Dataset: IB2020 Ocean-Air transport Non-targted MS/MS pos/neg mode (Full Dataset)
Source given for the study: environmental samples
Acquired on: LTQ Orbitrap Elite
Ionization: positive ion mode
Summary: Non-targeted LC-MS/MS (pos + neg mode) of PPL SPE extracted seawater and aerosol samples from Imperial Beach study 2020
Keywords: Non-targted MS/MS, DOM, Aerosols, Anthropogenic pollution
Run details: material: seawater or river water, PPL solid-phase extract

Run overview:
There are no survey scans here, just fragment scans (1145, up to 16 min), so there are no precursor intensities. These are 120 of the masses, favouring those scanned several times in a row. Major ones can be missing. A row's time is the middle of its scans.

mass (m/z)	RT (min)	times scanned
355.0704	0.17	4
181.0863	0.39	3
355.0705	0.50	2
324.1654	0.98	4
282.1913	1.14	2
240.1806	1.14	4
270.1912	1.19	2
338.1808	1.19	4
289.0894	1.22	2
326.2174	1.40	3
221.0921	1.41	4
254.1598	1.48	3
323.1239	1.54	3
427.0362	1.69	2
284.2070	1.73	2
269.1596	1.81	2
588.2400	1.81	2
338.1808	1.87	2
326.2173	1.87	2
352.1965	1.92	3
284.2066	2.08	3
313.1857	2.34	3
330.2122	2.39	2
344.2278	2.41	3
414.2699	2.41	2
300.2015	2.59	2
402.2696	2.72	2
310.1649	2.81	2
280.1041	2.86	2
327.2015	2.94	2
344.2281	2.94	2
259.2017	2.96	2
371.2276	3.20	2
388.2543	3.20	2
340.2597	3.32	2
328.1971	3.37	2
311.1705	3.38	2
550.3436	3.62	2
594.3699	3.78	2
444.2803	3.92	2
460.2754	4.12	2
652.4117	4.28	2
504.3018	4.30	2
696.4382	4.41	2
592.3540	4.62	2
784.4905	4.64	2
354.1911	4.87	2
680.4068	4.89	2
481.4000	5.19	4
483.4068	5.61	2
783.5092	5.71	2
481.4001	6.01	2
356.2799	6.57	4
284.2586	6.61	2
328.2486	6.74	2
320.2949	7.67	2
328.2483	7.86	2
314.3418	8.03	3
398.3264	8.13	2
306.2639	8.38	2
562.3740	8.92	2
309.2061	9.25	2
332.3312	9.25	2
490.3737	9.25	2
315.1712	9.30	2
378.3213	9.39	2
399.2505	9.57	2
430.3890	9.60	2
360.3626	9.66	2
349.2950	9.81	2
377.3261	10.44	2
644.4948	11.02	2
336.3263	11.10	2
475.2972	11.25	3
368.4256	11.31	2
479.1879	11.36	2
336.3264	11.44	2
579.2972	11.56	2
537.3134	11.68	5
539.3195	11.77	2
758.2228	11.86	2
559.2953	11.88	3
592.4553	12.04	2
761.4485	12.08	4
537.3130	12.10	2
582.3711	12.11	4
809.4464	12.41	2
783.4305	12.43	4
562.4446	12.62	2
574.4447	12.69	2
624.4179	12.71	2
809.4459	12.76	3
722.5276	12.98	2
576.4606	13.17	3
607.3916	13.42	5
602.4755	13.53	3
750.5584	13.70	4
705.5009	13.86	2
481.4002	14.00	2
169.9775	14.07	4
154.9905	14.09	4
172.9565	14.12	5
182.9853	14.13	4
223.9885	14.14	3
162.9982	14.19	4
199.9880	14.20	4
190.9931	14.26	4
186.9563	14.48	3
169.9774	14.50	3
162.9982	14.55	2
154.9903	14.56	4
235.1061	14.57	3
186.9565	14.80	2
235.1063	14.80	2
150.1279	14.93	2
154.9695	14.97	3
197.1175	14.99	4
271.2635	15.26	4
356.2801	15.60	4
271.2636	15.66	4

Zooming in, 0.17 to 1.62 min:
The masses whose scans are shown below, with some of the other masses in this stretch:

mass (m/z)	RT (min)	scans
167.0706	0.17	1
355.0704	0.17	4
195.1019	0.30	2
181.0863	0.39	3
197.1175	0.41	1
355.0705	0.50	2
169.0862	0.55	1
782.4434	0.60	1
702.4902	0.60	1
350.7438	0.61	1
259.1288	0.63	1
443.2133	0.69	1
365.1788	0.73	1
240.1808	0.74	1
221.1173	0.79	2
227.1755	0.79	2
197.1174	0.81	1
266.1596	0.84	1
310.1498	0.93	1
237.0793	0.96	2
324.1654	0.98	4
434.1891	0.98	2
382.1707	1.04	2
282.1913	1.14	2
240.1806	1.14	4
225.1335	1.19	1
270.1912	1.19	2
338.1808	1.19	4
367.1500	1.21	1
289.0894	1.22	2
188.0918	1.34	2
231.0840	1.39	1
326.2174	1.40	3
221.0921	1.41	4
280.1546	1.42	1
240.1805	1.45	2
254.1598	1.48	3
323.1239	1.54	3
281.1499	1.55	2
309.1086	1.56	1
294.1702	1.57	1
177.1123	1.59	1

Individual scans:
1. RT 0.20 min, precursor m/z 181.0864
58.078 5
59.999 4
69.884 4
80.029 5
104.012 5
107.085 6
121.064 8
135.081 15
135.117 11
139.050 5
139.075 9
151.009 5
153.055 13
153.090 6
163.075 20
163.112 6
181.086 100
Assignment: The ion is C10H13O3+.
Peak formulas, by exact mass: m/z 181.086 precursor; m/z 163.075 C10H11O2+ (H2O lost); m/z 153.090 C9H13O2+ (CO lost); m/z 153.055 C8H9O3+ (C2H4 lost); m/z 139.075 C8H11O2+ (C2H2O lost); m/z 135.081 C9H11O+ (CH2O2 lost); m/z 121.064 C8H9O+ (C2H4O2 lost); m/z 107.085 C8H11+ (C2H2O3 lost)

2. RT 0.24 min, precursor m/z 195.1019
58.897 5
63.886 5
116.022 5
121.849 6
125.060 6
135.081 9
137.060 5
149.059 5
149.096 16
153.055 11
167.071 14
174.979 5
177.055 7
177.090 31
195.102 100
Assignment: Ion C11H15O3+, likely [M+H]+ of C11H14O3; structure open.
Peak formulas, by exact mass: m/z 195.102 precursor; m/z 177.090 C11H13O2+ (H2O lost); m/z 167.071 C9H11O3+ (C2H4 lost); m/z 153.055 C8H9O3+ (C3H6 lost); m/z 149.096 C10H13O+ (CH2O2 lost); m/z 149.059 C9H9O2+ (C2H6O lost); m/z 137.060 C8H9O2+ (C3H6O lost); m/z 135.081 C9H11O+ (C2H4O2 lost); m/z 125.060 C7H9O2+ (C4H6O lost)

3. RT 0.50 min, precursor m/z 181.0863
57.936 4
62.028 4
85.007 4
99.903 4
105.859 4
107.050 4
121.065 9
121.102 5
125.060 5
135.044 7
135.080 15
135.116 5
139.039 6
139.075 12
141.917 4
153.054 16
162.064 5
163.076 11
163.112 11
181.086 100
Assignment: The ion is C10H13O3+.
Peak formulas, by exact mass: m/z 181.086 precursor; m/z 153.054 C8H9O3+ (C2H4 lost); m/z 139.075 C8H11O2+ (C2H2O lost); m/z 139.039 C7H7O3+ (C3H6 lost); m/z 135.080 C9H11O+ (CH2O2 lost); m/z 135.044 C8H7O2+ (C2H6O lost); m/z 125.060 C7H9O2+ (C3H4O lost); m/z 121.065 C8H9O+ (C2H4O2 lost)
Candidates for C10H12O3 [M+H]+, with the chance of each: 0.28 Ethyl (R)-(-)-mandelate, CCOC(=O)C(O)c1ccccc1; 0.72 other

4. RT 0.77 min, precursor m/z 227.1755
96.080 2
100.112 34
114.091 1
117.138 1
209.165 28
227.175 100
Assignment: The ion is C12H23N2O2+.
Peak formulas, by exact mass: m/z 227.175 precursor; m/z 209.165 C12H21N2O+ (H2O lost); m/z 114.091 C6H12NO+; m/z 100.112 C6H14N+; m/z 96.080 C6H10N+

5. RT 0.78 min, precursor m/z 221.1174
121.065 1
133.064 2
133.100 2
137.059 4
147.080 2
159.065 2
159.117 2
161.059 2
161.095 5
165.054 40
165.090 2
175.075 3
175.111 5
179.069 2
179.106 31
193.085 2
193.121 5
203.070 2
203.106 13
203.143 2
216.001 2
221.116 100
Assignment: The ion is C13H17O3+.
Peak formulas, by exact mass: m/z 221.116 precursor; m/z 203.106 C13H15O2+ (H2O lost); m/z 193.085 C11H13O3+ (C2H4 lost); m/z 179.106 C11H15O2+ (C2H2O lost); m/z 179.069 C10H11O3+ (C3H6 lost); m/z 175.111 C12H15O+ (CH2O2 lost); m/z 175.075 C11H11O2+ (C2H6O lost); m/z 165.090 C10H13O2+ (C3H4O lost); m/z 165.054 C9H9O3+ (C4H8 lost); m/z 161.095 C11H13O+ (C2H4O2 lost); m/z 161.059 C10H9O2+ (C3H8O lost); m/z 159.117 C12H15+ (CH2O3 lost); m/z 147.080 C10H11O+ (C3H6O2 lost); m/z 137.059 C8H9O2+ (C5H8O lost); m/z 133.100 C10H13+ (C3H4O3 lost)

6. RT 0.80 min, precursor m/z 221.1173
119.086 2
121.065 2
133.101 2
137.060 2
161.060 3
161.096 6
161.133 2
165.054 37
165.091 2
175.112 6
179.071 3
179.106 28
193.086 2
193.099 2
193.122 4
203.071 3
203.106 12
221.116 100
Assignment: The ion is C13H17O3+.
Peak formulas, by exact mass: m/z 221.116 precursor; m/z 203.106 C13H15O2+ (H2O lost); m/z 193.122 C12H17O2+ (CO lost); m/z 193.086 C11H13O3+ (C2H4 lost); m/z 179.106 C11H15O2+ (C2H2O lost); m/z 179.071 C10H11O3+ (C3H6 lost); m/z 175.112 C12H15O+ (CH2O2 lost); m/z 165.091 C10H13O2+ (C3H4O lost); m/z 165.054 C9H9O3+ (C4H8 lost); m/z 161.096 C11H13O+ (C2H4O2 lost); m/z 161.060 C10H9O2+ (C3H8O lost); m/z 137.060 C8H9O2+ (C5H8O lost); m/z 133.101 C10H13+ (C3H4O3 lost); m/z 121.065 C8H9O+; m/z 119.086 C9H11+

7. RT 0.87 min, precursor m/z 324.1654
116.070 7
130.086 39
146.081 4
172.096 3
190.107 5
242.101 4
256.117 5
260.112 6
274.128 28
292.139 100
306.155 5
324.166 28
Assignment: The ion is C13H26NO8+.
Peak formulas, by exact mass: m/z 324.166 precursor; m/z 292.139 C12H22NO7+ (CH4O lost); m/z 274.128 C12H20NO6+; m/z 260.112 C11H18NO6+; m/z 256.117 C12H18NO5+; m/z 190.107 C8H16NO4+; m/z 146.081 C6H12NO3+; m/z 130.086 C6H12NO2+; m/z 116.070 C5H10NO2+

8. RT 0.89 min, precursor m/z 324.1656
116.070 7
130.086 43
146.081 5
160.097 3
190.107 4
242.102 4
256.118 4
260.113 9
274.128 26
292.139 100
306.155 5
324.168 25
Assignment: The ion is C13H26NO8+.
Peak formulas, by exact mass: m/z 324.168 precursor; m/z 292.139 C12H22NO7+ (CH4O lost); m/z 274.128 C12H20NO6+; m/z 260.113 C11H18NO6+; m/z 256.118 C12H18NO5+; m/z 242.102 C11H16NO5+; m/z 146.081 C6H12NO3+; m/z 130.086 C6H12NO2+; m/z 116.070 C5H10NO2+

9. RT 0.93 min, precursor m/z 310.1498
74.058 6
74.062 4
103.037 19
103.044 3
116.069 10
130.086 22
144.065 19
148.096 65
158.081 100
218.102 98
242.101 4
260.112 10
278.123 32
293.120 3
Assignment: The ion is C12H24NO8+.
Peak formulas, by exact mass: m/z 278.123 C11H20NO7+ (CH4O lost); m/z 260.112 C11H18NO6+; m/z 218.102 C9H16NO5+ (C3H8O3 lost); m/z 158.081 C7H12NO3+; m/z 148.096 C6H14NO3+; m/z 144.065 C6H10NO3+; m/z 130.086 C6H12NO2+

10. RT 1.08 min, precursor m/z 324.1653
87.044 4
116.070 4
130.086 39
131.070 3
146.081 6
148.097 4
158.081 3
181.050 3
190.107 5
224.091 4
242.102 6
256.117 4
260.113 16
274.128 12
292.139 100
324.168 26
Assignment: The ion is C13H26NO8+.
Peak formulas, by exact mass: m/z 324.168 precursor; m/z 292.139 C12H22NO7+ (CH4O lost); m/z 274.128 C12H20NO6+; m/z 260.113 C11H18NO6+; m/z 256.117 C12H18NO5+; m/z 242.102 C11H16NO5+; m/z 224.091 C11H14NO4+; m/z 190.107 C8H16NO4+; m/z 146.081 C6H12NO3+; m/z 130.086 C6H12NO2+; m/z 116.070 C5H10NO2+

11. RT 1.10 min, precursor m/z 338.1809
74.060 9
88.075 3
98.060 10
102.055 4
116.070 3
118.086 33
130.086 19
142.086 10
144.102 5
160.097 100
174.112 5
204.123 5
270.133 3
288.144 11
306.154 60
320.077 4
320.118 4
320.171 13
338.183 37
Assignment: The ion is C14H28NO8+.
Peak formulas, by exact mass: m/z 338.183 precursor; m/z 306.154 C13H24NO7+ (CH4O lost); m/z 288.144 C13H22NO6+; m/z 204.123 C9H18NO4+; m/z 174.112 C8H16NO3+; m/z 160.097 C7H14NO3+; m/z 144.102 C7H14NO2+; m/z 142.086 C7H12NO2+; m/z 130.086 C6H12NO2+; m/z 118.086 C5H12NO2+; m/z 102.055 C4H8NO2+; m/z 98.060 C5H8NO+; m/z 74.060 C3H8NO+

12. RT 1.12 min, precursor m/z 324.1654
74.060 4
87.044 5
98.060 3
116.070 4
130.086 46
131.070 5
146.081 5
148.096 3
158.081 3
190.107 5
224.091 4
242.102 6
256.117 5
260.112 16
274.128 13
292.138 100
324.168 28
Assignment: Ion C13H26NO8+, likely [M+H]+ of C13H25NO8; structure open.
Peak formulas, by exact mass: m/z 324.168 precursor; m/z 292.138 C12H22NO7+ (CH4O lost); m/z 274.128 C12H20NO6+; m/z 260.112 C11H18NO6+; m/z 256.117 C12H18NO5+; m/z 242.102 C11H16NO5+; m/z 224.091 C11H14NO4+; m/z 190.107 C8H16NO4+; m/z 146.081 C6H12NO3+; m/z 131.070 C6H11O3+; m/z 130.086 C6H12NO2+; m/z 87.044 C4H7O2+

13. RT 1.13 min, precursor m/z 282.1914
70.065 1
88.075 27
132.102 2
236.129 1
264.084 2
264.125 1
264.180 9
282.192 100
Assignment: Ion C12H28NO6+, likely [M+H]+ of C12H27NO6; structure open.
Peak formulas, by exact mass: m/z 282.192 precursor; m/z 264.180 C12H26NO5+ (H2O lost); m/z 132.102 C6H14NO2+; m/z 88.075 C4H10NO+; m/z 70.065 C4H8N+
Candidates for C12H27NO6 [M+H]+, with the chance of each: 0.34 OCCNCCOCCOCCOCCOCCO; 0.09 OCCOCCOCCOCCN(CCO)CCO; 0.57 other

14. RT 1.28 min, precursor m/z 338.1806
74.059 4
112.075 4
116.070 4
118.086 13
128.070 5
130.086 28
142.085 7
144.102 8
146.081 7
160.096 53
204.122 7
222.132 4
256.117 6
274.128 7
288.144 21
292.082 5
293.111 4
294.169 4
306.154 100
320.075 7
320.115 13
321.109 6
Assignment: The ion is C14H28NO8+.
Peak formulas, by exact mass: m/z 306.154 C13H24NO7+ (CH4O lost); m/z 288.144 C13H22NO6+; m/z 274.128 C12H20NO6+; m/z 256.117 C12H18NO5+; m/z 204.122 C9H18NO4+; m/z 160.096 C7H14NO3+; m/z 146.081 C6H12NO3+; m/z 144.102 C7H14NO2+; m/z 142.085 C7H12NO2+; m/z 130.086 C6H12NO2+; m/z 128.070 C6H10NO2+; m/z 118.086 C5H12NO2+; m/z 74.059 C3H8NO+

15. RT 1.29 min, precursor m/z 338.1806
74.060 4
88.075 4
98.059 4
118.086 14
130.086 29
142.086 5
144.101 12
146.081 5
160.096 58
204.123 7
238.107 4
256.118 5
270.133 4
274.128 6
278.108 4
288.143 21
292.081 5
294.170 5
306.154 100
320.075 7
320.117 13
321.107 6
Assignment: Ion C14H28NO8+, likely [M+H]+ of C14H27NO8; structure open.
Peak formulas, by exact mass: m/z 306.154 C13H24NO7+ (CH4O lost); m/z 288.143 C13H22NO6+; m/z 274.128 C12H20NO6+; m/z 270.133 C13H20NO5+; m/z 256.118 C12H18NO5+; m/z 204.123 C9H18NO4+; m/z 160.096 C7H14NO3+; m/z 146.081 C6H12NO3+; m/z 144.101 C7H14NO2+; m/z 142.086 C7H12NO2+; m/z 130.086 C6H12NO2+; m/z 118.086 C5H12NO2+; m/z 98.059 C5H8NO+; m/z 74.060 C3H8NO+

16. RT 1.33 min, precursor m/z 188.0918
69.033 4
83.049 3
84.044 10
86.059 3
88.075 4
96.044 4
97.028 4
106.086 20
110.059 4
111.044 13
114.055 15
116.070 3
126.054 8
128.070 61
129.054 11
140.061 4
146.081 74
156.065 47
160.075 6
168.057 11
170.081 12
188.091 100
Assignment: The ion is C8H14NO4+.
Peak formulas, by exact mass: m/z 188.091 precursor; m/z 170.081 C8H12NO3+ (H2O lost); m/z 156.065 C7H10NO3+ (CH4O lost); m/z 146.081 C6H12NO3+ (C2H2O lost); m/z 129.054 C6H9O3+ (C2H5NO lost); m/z 128.070 C6H10NO2+ (C2H4O2 lost); m/z 126.054 C6H8NO2+ (C2H6O2 lost); m/z 116.070 C5H10NO2+ (C3H4O2 lost); m/z 114.055 C5H8NO2+ (C3H6O2 lost); m/z 111.044 C6H7O2+ (C2H7NO2 lost); m/z 110.059 C6H8NO+ (C2H6O3 lost); m/z 106.086 C4H12NO2+ (C4H2O2 lost); m/z 97.028 C5H5O2+ (C3H9NO2 lost); m/z 96.044 C5H6NO+ (C3H8O3 lost); m/z 88.075 C4H10NO+; m/z 84.044 C4H6NO+; m/z 83.049 C5H7O+; m/z 69.033 C4H5O+

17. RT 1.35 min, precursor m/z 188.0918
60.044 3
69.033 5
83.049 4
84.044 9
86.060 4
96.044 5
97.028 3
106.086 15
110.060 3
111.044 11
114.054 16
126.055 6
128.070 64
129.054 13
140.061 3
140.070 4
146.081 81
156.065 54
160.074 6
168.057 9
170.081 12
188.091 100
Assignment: The ion is C8H14NO4+.
Peak formulas, by exact mass: m/z 188.091 precursor; m/z 170.081 C8H12NO3+ (H2O lost); m/z 156.065 C7H10NO3+ (CH4O lost); m/z 146.081 C6H12NO3+ (C2H2O lost); m/z 140.070 C7H10NO2+ (CH4O2 lost); m/z 129.054 C6H9O3+ (C2H5NO lost); m/z 128.070 C6H10NO2+ (C2H4O2 lost); m/z 126.055 C6H8NO2+ (C2H6O2 lost); m/z 114.054 C5H8NO2+ (C3H6O2 lost); m/z 111.044 C6H7O2+ (C2H7NO2 lost); m/z 106.086 C4H12NO2+ (C4H2O2 lost); m/z 96.044 C5H6NO+ (C3H8O3 lost); m/z 86.060 C4H8NO+; m/z 84.044 C4H6NO+; m/z 83.049 C5H7O+; m/z 69.033 C4H5O+

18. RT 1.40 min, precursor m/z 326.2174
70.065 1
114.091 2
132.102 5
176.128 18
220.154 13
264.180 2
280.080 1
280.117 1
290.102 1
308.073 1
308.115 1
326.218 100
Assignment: Ion C14H32NO7+, likely [M+H]+ of C14H31NO7; structure open.
Peak formulas, by exact mass: m/z 326.218 precursor; m/z 264.180 C12H26NO5+ (C2H6O2 lost); m/z 220.154 C10H22NO4+; m/z 176.128 C8H18NO3+; m/z 132.102 C6H14NO2+; m/z 114.091 C6H12NO+
Candidates for C14H31NO7 [M+H]+, with the chance of each: 0.41 OCCOCCOCCNCCOCCOCCOCCO; 0.21 OCCOCCOCCN(CCOCCO)CCOCCO; 0.12 2-[bis[2-[2-(2-hydroxyethoxy)ethoxy]ethyl]amino]ethanol, OCCOCCOCCN(CCO)CCOCCOCCO; 0.04 OCCOCCNCCOCCOCCOCCOCCO; 0.04 OCCOCCOCCOCCN(CCO)CCOCCO; 0.18 other

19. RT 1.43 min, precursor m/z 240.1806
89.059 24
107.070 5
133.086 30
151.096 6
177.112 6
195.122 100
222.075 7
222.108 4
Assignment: Ion C10H26NO5+, likely [M+NH4]+ of C10H22O5; structure open. Class: Organooxygen compounds.
Peak formulas, by exact mass: m/z 195.122 C8H19O5+ (C2H7N lost); m/z 177.112 C8H17O4+; m/z 151.096 C6H15O4+ (C4H11NO lost); m/z 107.070 C4H11O3+; m/z 89.059 C4H9O2+
Candidates for C10H22O5 [M+NH4]+, with the chance of each: 0.43 3,6,9,12-Tetraoxatetradecan-1-ol, CCOCCOCCOCCOCCO; 0.57 other

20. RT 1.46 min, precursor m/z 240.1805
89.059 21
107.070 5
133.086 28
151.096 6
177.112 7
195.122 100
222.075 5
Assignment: Ion C10H26NO5+, likely [M+NH4]+ of C10H22O5; structure open.
Peak formulas, by exact mass: m/z 195.122 C8H19O5+ (C2H7N lost); m/z 177.112 C8H17O4+; m/z 151.096 C6H15O4+ (C4H11NO lost); m/z 107.070 C4H11O3+; m/z 89.059 C4H9O2+
Candidates for C10H22O5 [M+NH4]+, with the chance of each: 0.43 3,6,9,12-Tetraoxatetradecan-1-ol, CCOCCOCCOCCOCCO; 0.57 other

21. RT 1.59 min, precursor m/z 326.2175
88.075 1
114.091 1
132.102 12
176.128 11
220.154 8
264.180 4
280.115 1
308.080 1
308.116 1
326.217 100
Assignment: Ion C14H32NO7+, likely [M+H]+ of C14H31NO7; structure open.
Peak formulas, by exact mass: m/z 326.217 precursor; m/z 264.180 C12H26NO5+ (C2H6O2 lost); m/z 220.154 C10H22NO4+; m/z 176.128 C8H18NO3+; m/z 132.102 C6H14NO2+; m/z 114.091 C6H12NO+; m/z 88.075 C4H10NO+
Candidates for C14H31NO7 [M+H]+, with the chance of each: 0.41 OCCOCCOCCNCCOCCOCCOCCO; 0.21 OCCOCCOCCN(CCOCCO)CCOCCO; 0.12 2-[bis[2-[2-(2-hydroxyethoxy)ethoxy]ethyl]amino]ethanol, OCCOCCOCCN(CCO)CCOCCOCCO; 0.04 OCCOCCNCCOCCOCCOCCOCCO; 0.04 OCCOCCOCCOCCN(CCO)CCOCCO; 0.18 other

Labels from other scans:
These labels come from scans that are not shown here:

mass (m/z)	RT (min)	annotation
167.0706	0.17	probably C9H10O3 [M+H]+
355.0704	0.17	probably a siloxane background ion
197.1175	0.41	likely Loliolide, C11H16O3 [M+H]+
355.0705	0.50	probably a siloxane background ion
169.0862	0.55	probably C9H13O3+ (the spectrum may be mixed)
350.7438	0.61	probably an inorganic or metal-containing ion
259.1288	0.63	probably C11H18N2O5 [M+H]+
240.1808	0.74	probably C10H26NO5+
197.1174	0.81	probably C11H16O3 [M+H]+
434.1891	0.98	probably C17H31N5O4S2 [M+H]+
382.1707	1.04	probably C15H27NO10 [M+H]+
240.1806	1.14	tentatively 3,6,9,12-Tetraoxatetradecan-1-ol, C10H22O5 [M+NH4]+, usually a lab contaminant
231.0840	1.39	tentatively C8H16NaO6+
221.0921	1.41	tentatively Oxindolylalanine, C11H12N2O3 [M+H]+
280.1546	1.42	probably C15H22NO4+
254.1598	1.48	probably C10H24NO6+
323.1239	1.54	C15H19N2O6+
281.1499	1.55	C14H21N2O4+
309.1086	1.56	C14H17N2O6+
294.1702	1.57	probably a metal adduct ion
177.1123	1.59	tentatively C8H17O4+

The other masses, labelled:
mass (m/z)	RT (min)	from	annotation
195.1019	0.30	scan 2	probably C11H14O3 [M+H]+
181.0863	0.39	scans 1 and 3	C10H13O3+
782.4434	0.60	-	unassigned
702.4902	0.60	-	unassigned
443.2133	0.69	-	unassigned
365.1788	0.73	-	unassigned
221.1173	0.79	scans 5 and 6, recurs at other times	C13H17O3+ (perhaps background, or a peak's tail)
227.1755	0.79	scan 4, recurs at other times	C12H23N2O2+ (perhaps background, or a peak's tail)
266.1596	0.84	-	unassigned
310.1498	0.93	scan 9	C12H24NO8+
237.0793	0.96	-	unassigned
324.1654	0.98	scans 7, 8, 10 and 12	probably C13H25NO8 [M+H]+
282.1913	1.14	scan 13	probably C12H27NO6 [M+H]+
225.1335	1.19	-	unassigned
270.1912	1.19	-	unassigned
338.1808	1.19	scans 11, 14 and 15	probably C14H27NO8 [M+H]+
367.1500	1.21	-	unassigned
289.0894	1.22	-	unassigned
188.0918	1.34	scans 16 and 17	C8H14NO4+
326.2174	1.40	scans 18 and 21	probably C14H31NO7 [M+H]+
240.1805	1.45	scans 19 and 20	probably C10H22O5 [M+NH4]+, in a PEG-type series, so probably a contaminant